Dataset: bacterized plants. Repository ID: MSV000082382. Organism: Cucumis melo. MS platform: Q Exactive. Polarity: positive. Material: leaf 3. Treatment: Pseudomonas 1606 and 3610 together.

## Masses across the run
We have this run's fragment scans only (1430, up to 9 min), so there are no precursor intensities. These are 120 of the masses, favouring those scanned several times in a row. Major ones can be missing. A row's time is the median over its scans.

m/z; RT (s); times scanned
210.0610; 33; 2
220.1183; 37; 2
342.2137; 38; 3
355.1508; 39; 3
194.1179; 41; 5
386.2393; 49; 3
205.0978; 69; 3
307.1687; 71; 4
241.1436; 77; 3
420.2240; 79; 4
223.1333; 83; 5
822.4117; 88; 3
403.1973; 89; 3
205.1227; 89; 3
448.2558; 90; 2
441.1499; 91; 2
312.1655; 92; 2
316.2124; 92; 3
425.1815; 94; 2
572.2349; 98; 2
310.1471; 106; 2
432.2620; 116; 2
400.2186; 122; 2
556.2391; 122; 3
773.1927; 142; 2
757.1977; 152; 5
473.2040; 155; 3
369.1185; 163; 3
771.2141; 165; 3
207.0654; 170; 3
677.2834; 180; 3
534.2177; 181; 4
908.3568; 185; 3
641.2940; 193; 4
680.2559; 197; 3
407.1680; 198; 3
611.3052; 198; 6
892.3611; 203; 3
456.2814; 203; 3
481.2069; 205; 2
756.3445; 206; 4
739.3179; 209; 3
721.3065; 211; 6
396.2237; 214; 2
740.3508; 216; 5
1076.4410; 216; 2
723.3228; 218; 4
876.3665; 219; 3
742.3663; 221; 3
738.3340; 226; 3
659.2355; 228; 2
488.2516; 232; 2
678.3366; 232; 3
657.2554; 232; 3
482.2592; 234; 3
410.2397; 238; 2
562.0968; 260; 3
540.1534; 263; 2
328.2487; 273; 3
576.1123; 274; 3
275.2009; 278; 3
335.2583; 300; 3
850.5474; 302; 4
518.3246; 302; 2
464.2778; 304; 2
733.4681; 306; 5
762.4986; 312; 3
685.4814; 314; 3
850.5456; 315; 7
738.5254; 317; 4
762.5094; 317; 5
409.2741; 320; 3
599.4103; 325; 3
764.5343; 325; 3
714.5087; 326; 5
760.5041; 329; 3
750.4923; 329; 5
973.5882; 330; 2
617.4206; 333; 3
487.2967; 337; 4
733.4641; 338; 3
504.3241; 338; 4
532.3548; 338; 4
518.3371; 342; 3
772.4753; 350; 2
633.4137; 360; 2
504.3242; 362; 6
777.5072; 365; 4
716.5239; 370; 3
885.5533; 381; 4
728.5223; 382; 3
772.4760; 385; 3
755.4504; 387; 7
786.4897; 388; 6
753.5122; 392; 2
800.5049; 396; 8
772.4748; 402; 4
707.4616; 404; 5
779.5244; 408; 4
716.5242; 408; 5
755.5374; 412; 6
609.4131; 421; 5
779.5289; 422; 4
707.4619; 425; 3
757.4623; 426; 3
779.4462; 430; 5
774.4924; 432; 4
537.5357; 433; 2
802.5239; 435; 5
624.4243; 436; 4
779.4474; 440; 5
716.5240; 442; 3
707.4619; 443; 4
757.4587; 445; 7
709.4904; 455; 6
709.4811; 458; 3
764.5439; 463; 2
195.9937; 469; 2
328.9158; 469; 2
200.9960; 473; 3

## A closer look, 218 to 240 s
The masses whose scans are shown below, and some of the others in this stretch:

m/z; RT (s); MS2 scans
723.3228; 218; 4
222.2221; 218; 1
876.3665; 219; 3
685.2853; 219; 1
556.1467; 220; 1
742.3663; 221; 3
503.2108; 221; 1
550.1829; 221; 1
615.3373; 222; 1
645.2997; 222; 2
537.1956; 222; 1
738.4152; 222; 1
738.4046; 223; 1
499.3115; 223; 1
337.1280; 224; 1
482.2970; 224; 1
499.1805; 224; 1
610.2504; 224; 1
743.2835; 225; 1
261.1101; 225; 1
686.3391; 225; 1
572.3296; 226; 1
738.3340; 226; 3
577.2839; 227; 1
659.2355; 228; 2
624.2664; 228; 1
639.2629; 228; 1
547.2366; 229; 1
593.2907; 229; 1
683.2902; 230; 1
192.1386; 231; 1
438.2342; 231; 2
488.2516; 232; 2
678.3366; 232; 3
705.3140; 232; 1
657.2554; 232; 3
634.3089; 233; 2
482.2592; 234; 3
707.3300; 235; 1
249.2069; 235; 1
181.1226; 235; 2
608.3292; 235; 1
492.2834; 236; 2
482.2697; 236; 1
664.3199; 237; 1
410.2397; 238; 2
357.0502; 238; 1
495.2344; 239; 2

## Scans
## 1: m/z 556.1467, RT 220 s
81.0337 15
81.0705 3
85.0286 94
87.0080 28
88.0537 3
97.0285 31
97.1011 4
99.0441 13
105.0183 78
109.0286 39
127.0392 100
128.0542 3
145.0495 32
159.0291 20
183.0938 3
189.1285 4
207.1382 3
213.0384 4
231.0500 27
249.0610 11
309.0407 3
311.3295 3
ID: Ranked ion formulas (unconfirmed): C27H26NO12+ 0.71. If right, neutral C27H22O12, [M+NH4]+. Under C27H26NO12+: fragment formulas: 249.0610 C9H13O8+, 231.0500 C9H11O7+, 189.1285 C13H17O+, 159.0291 C6H7O5+, 145.0495 C6H9O4+, 127.0392 C6H7O3+, 109.0286 C6H5O2+, 105.0183 C3H5O4+, 99.0441 C5H7O2+, 97.0285 C5H5O2+, 87.0080 C3H3O3+, 85.0286 C4H5O2+, 81.0337 C5H5O+. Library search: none.

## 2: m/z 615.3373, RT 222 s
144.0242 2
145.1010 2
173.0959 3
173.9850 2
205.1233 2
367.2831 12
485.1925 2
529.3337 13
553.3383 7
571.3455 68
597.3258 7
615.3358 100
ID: Likely formula C29H52O12 ([M+Na]+, ion C29H52NaO12+).
Peaks:
  367.2831 C20H40NaO4+
  529.3337 C26H50NaO9+ (C3H2O3 lost)
  571.3455 C28H52NaO10+ (CO2 lost)
  597.3258 C29H50NaO11+ (H2O lost)
  615.3358 C29H52NaO12+ precursor

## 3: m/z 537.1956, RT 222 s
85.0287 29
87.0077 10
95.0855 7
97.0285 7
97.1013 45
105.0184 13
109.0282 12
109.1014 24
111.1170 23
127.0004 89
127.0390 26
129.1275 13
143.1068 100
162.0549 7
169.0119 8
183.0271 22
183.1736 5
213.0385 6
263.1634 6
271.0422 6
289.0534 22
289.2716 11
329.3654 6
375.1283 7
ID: Low-mass fragments fit 143.1068 C8H15O2+, 129.1275 C8H17O+, 127.0390 C6H7O3+, 111.1170 C8H15+, 109.1014 C8H13+, 105.0184 C3H5O4+, 97.1013 C7H13+, 97.0285 C5H5O2+, 95.0855 C7H11+, 87.0077 C3H3O3+, 85.0287 C4H5O2+. Ranked ion formulas (unconfirmed): C24H34NaO12+ 0.25. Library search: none.

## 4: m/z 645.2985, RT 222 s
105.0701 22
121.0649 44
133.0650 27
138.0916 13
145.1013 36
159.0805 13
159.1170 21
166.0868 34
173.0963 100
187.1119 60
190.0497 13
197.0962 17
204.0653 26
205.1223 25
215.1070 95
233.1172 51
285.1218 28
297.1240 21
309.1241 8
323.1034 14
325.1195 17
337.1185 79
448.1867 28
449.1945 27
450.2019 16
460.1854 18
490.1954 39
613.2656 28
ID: Low-mass fragments fit 166.0868 C9H12NO2+, 159.1170 C12H15+, 145.1013 C11H13+, 138.0916 C8H12NO+, 121.0649 C8H9O+, 105.0701 C8H9+. No confident formula. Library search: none.

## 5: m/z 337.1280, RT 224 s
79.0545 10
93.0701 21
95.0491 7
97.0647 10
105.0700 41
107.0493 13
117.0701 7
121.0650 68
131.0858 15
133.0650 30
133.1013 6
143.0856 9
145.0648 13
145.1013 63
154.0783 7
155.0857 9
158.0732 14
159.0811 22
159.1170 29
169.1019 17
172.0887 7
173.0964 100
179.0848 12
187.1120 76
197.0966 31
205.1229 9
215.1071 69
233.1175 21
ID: Ion formula C17H21O7+; adduct and structure open.
Peaks:
  79.0545 C6H7+
  93.0701 C7H9+
  95.0491 C6H7O+
  97.0647 C6H9O+
  105.0700 C8H9+
  107.0493 C7H7O+
  117.0701 C9H9+
  121.0650 C8H9O+
  131.0858 C10H11+
  133.0650 C9H9O+
  133.1013 C10H13+
  143.0856 C11H11+
  145.0648 C10H9O+
  145.1013 C11H13+
  155.0857 C12H11+
  158.0732 C11H10O+•
  159.0811 C11H11O+
  159.1170 C12H15+
  169.1019 C13H13+
  173.0964 C12H13O+
  179.0848 C14H11+
  187.1120 C13H15O+
  197.0966 C14H13O+
  205.1229 C13H17O2+
  215.1071 C14H15O2+
  233.1175 C14H17O3+

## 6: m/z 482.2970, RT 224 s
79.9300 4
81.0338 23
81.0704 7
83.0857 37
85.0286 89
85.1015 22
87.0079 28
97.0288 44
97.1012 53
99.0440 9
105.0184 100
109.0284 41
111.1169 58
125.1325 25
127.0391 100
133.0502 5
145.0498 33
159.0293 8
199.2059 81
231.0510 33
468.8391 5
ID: Low-mass fragments fit 145.0498 C6H9O4+, 127.0391 C6H7O3+, 125.1325 C9H17+, 111.1169 C8H15+, 109.0284 C6H5O2+, 105.0184 C3H5O4+, 99.0440 C5H7O2+, 97.1012 C7H13+, 97.0288 C5H5O2+, 87.0079 C3H3O3+, 85.1015 C6H13+, 85.0286 C4H5O2+, 83.0857 C6H11+, 81.0704 C6H9+, 81.0338 C5H5O+. No confident formula. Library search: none.

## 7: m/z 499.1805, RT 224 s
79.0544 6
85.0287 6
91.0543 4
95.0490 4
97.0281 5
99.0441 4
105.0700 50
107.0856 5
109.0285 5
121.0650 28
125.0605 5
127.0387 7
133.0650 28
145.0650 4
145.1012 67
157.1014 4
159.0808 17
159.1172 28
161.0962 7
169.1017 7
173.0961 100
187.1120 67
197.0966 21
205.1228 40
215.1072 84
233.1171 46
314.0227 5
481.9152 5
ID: Best ion formula, uncertain: C23H31O12+.
Peaks:
  79.0544 C6H7+
  85.0287 C4H5O2+
  91.0543 C7H7+
  95.0490 C6H7O+
  97.0281 C5H5O2+
  99.0441 C5H7O2+
  105.0700 C8H9+
  107.0856 C8H11+
  109.0285 C6H5O2+
  121.0650 C8H9O+
  125.0605 C7H9O2+
  127.0387 C6H7O3+
  133.0650 C9H9O+
  145.0650 C10H9O+
  145.1012 C11H13+
  157.1014 C12H13+
  159.0808 C11H11O+
  159.1172 C12H15+
  161.0962 C11H13O+
  169.1017 C13H13+
  173.0961 C12H13O+
  187.1120 C13H15O+
  197.0966 C14H13O+
  205.1228 C13H17O2+
  215.1072 C14H15O2+
  233.1171 C14H17O3+

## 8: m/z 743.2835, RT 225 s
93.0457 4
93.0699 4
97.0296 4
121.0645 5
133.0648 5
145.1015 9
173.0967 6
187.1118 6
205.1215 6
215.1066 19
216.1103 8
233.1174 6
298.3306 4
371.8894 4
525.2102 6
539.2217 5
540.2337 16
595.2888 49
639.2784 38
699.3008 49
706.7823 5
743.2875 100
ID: Low-mass fragments fit 145.1015 C11H13+, 93.0699 C7H9+. No confident formula. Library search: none.

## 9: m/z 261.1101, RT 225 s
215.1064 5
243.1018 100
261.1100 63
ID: Ion formula C13H18NaO4+; adduct and structure open. Another ion of the same compound would help confirm this.

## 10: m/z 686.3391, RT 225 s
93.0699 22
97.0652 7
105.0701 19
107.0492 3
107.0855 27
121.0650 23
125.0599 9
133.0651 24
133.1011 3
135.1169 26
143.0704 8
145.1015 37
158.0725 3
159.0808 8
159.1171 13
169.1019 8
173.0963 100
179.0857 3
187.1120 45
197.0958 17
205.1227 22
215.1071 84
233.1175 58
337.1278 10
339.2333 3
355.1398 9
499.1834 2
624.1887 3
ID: Ranked ion formulas (unconfirmed): C33H52NO14+ 0.68. If right, neutral C33H48O14, [M+NH4]+. Under C33H52NO14+: fragment formulas: 355.1398 C17H23O8+, 337.1278 C17H21O7+, 233.1175 C14H17O3+, 215.1071 C14H15O2+, 205.1227 C13H17O2+, 197.0958 C14H13O+, 187.1120 C13H15O+, 173.0963 C12H13O+, 169.1019 C13H13+, 159.1171 C12H15+, 159.0808 C11H11O+, 145.1015 C11H13+, 143.0704 C7H11O3+, 135.1169 C10H15+, 133.0651 C9H9O+, 125.0599 C7H9O2+, 121.0650 C8H9O+, 107.0855 C8H11+, 105.0701 C8H9+, 97.0652 C6H9O+, 93.0699 C7H9+. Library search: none.

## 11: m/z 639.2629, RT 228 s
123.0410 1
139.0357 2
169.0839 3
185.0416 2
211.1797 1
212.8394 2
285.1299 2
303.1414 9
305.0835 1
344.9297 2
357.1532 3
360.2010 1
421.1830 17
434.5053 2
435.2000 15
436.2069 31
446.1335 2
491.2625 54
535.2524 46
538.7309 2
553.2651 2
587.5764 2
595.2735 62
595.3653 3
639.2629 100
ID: Best ion formula, uncertain: C29H44NaO14+.
Peaks:
  169.0839 C7H14NaO3+
  303.1414 C12H24NaO7+
  357.1532 C15H26NaO8+
  421.1830 C20H30NaO8+
  436.2069 C21H33NaO8+•
  595.2735 C28H44NaO12+ (CO2 lost)
  639.2629 C29H44NaO14+ precursor

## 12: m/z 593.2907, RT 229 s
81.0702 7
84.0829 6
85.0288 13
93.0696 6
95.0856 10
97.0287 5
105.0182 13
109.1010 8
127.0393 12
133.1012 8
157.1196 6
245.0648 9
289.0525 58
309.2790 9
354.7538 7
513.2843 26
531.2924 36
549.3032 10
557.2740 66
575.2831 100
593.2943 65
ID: Low-mass fragments fit 133.1012 C10H13+, 127.0393 C6H7O3+, 109.1010 C8H13+, 105.0182 C3H5O4+, 97.0287 C5H5O2+, 95.0856 C7H11+, 93.0696 C7H9+, 85.0288 C4H5O2+, 81.0702 C6H9+. No confident formula. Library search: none.

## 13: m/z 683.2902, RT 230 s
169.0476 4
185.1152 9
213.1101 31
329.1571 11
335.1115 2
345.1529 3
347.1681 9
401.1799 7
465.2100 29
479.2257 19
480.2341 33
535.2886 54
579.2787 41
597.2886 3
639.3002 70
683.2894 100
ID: Losses from the precursor: CO2 to 639.3002. Ranked ion formulas (unconfirmed): C31H48NaO15+ 0.10. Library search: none.

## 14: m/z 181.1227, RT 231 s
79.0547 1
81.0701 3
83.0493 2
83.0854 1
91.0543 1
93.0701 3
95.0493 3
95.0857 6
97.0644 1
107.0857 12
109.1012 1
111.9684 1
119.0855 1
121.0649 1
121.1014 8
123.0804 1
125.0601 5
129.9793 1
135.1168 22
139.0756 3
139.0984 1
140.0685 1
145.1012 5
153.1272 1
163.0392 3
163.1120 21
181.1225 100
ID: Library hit: Dihydroactinidiolide; C11H16O2; [M+H]+; CC1(C)CCCC2(C)OC(=O)C=C12.
Peaks:
  79.0547 C6H7+
  81.0701 C6H9+
  83.0854 C6H11+ (C5H6O2 lost)
  91.0543 C7H7+ (C4H10O2 lost)
  93.0701 C7H9+ (C4H8O2 lost)
  95.0857 C7H11+ (C4H6O2 lost)
  97.0644 C6H9O+ (C5H8O lost)
  107.0857 C8H11+ (C3H6O2 lost)
  109.1012 C8H13+ (C3H4O2 lost)
  119.0855 C9H11+ (C2H6O2 lost)
  121.0649 C8H9O+ (C3H8O lost)
  121.1014 C9H13+ (C2H4O2 lost)
  123.0804 C8H11O+ (C3H6O lost)
  125.0601 C7H9O2+ (C4H8 lost)
  135.1168 C10H15+ (CH2O2 lost)
  139.0756 C8H11O2+ (C3H6 lost)
  145.1012 C11H13+ (2 H2O lost)
  153.1272 C10H17O+ (CO lost)
  163.1120 C11H15O+ (H2O lost)
  181.1225 C11H17O2+ precursor

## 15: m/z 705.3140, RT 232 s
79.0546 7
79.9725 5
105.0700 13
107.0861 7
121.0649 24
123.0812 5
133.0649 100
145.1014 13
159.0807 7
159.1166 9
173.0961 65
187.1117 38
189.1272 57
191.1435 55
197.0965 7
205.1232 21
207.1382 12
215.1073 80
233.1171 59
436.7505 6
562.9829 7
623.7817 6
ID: Low-mass fragments fit 159.1166 C12H15+, 145.1014 C11H13+, 123.0812 C8H11O+, 121.0649 C8H9O+, 107.0861 C8H11+, 105.0700 C8H9+, 79.0546 C6H7+. Ranked ion formulas (unconfirmed): C36H49O14+ 0.49. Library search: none.

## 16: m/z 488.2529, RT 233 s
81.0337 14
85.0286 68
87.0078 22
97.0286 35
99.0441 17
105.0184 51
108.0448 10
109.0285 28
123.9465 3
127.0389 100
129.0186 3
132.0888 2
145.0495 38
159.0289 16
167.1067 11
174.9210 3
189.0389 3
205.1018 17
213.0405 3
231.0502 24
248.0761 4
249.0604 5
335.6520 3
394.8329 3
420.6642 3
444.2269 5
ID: Likely formula C23H34O10 ([M+NH4]+, ion C23H38NO10+).
Peaks:
  81.0337 C5H5O+
  85.0286 C4H5O2+
  87.0078 C3H3O3+
  97.0286 C5H5O2+
  99.0441 C5H7O2+
  105.0184 C3H5O4+
  109.0285 C6H5O2+
  127.0389 C6H7O3+
  145.0495 C6H9O4+
  159.0289 C6H7O5+
  167.1067 C10H15O2+
  205.1018 C16H13+
  231.0502 C9H11O7+
  248.0761 C9H14NO7+
  249.0604 C9H13O8+
Chance of each structure for C23H34O10 [M+NH4]+:
  CC(C)(C)c1cc(OC2OC(COC(=O)CC(=O)O)C(O)C(O)C2O)cc(C(C)(C)C)c1O (in silico) (0.10)
  not listed (0.90)

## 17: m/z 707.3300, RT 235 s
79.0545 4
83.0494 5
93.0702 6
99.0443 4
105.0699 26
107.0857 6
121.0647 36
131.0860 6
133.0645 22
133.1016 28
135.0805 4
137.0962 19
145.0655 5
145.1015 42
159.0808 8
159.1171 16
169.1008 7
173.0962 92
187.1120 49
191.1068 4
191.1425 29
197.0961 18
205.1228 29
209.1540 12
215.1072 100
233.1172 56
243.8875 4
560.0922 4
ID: Low-mass fragments fit 169.1008 C13H13+, 159.1171 C12H15+, 145.1015 C11H13+, 137.0962 C9H13O+, 133.1016 C10H13+, 131.0860 C10H11+, 121.0647 C8H9O+, 107.0857 C8H11+, 105.0699 C8H9+, 93.0702 C7H9+. Ranked ion formulas (unconfirmed): C36H51O14+ 0.35. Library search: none.

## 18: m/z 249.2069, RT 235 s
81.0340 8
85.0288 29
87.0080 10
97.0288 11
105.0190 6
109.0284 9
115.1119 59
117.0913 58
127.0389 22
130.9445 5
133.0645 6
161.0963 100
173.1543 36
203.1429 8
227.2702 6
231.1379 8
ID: Likely formula C13H28O4 ([M+H]+, ion C13H29O4+). This scan alone may not settle the call.
Peaks:
  81.0340 C5H5O+
  85.0288 C4H5O2+
  115.1119 C7H15O+
  117.0913 C6H13O2+
  173.1543 C10H21O2+ (C3H8O2 lost)

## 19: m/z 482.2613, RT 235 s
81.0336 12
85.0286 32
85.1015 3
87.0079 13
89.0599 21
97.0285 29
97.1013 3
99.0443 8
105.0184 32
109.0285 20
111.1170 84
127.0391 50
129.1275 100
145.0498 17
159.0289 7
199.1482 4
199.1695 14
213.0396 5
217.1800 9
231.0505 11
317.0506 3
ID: Likely formula C21H36O11 ([M+NH4]+, ion C21H40NO11+).
Peaks:
  81.0336 C5H5O+
  85.0286 C4H5O2+
  87.0079 C3H3O3+
  89.0599 C4H9O2+
  97.0285 C5H5O2+
  99.0443 C5H7O2+
  105.0184 C3H5O4+
  109.0285 C6H5O2+
  111.1170 C8H15+
  127.0391 C6H7O3+
  129.1275 C8H17O+
  145.0498 C6H9O4+
  159.0289 C6H7O5+
  199.1695 C12H23O2+
  213.0396 C9H9O6+
  217.1800 C12H25O3+
  231.0505 C9H11O7+

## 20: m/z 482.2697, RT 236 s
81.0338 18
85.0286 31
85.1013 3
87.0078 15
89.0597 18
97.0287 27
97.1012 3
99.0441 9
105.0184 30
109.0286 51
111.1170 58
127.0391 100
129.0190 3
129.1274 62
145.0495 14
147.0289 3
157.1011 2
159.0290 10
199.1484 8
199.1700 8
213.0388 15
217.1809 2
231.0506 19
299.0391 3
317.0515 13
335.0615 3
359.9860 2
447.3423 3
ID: Low-mass fragments fit 159.0290 C6H7O5+, 129.1274 C8H17O+, 127.0391 C6H7O3+, 111.1170 C8H15+, 109.0286 C6H5O2+, 105.0184 C3H5O4+, 99.0441 C5H7O2+, 97.0287 C5H5O2+, 89.0597 C4H9O2+, 87.0078 C3H3O3+, 85.0286 C4H5O2+, 81.0338 C5H5O+. No confident formula. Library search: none.

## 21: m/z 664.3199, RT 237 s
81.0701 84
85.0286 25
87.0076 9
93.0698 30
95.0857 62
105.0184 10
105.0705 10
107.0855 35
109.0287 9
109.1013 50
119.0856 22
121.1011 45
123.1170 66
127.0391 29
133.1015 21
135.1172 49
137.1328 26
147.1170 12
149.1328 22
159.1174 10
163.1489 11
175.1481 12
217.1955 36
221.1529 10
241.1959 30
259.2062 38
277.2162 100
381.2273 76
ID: Low-mass fragments fit 163.1489 C12H19+, 159.1174 C12H15+, 149.1328 C11H17+, 147.1170 C11H15+, 137.1328 C10H17+, 135.1172 C10H15+, 133.1015 C10H13+, 127.0391 C6H7O3+, 123.1170 C9H15+, 121.1011 C9H13+, 119.0856 C9H11+, 109.1013 C8H13+, 109.0287 C6H5O2+, 107.0855 C8H11+, 105.0705 C8H9+, 105.0184 C3H5O4+, 95.0857 C7H11+, 93.0698 C7H9+, 87.0076 C3H3O3+, 85.0286 C4H5O2+, 81.0701 C6H9+. Ranked ion formulas (unconfirmed): C30H50NO15+ 0.35. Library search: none.

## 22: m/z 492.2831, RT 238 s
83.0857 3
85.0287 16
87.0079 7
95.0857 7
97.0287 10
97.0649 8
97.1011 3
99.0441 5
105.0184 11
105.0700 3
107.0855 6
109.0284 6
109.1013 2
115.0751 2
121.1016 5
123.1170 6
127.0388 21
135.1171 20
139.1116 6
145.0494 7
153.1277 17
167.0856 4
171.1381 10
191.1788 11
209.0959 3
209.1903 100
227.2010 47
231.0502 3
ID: Low-mass fragments fit 171.1381 C10H19O2+, 153.1277 C10H17O+, 135.1171 C10H15+, 123.1170 C9H15+, 121.1016 C9H13+, 109.0284 C6H5O2+, 107.0855 C8H11+, 105.0184 C3H5O4+, 99.0441 C5H7O2+, 97.0649 C6H9O+, 97.0287 C5H5O2+, 95.0857 C7H11+, 87.0079 C3H3O3+, 85.0287 C4H5O2+. Ranked ion formulas (unconfirmed): C23H42NO10+ 0.18. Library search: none.

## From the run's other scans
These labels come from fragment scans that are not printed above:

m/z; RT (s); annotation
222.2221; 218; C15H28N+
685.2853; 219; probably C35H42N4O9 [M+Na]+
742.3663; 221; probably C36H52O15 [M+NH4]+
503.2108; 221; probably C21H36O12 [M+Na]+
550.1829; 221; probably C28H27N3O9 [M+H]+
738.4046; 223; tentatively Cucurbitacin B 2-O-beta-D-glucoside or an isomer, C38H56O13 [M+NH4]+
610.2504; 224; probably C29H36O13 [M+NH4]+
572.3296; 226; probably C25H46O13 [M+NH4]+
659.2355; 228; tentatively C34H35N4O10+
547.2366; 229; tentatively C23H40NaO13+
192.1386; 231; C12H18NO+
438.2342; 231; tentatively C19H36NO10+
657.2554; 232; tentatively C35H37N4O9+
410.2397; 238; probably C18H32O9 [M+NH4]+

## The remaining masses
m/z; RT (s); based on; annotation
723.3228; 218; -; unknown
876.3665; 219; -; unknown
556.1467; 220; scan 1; unknown
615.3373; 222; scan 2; probably C29H52O12 [M+Na]+
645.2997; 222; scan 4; unknown
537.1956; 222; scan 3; unknown
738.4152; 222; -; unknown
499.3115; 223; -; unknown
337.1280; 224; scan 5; C17H21O7+
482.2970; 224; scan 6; unknown
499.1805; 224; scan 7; tentatively C23H31O12+
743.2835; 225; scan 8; unknown
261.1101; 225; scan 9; probably C13H18NaO4+
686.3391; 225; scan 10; unknown
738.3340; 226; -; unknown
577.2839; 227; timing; probably [M+Na]+ of the molecule that gives 572.3296 (C25H46O13)
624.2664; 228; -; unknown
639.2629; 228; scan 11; tentatively C29H44NaO14+
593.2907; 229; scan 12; unknown
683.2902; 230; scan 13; unknown
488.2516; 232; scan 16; probably C23H34O10 [M+NH4]+
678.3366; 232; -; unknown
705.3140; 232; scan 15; unknown
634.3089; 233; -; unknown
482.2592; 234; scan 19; probably C21H36O11 [M+NH4]+
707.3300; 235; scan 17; unknown
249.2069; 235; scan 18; probably C13H28O4 [M+H]+
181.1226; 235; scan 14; putatively Dihydroactinidiolide, C11H16O2 [M+H]+
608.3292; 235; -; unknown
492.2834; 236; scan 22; unknown
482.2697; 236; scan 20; unknown
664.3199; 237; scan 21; unknown
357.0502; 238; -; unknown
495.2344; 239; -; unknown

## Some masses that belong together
- At 226 s, 2 masses probably come from one molecule, C25H46O13: 572.3296 [M+NH4]+ and 577.2839 [M+Na]+.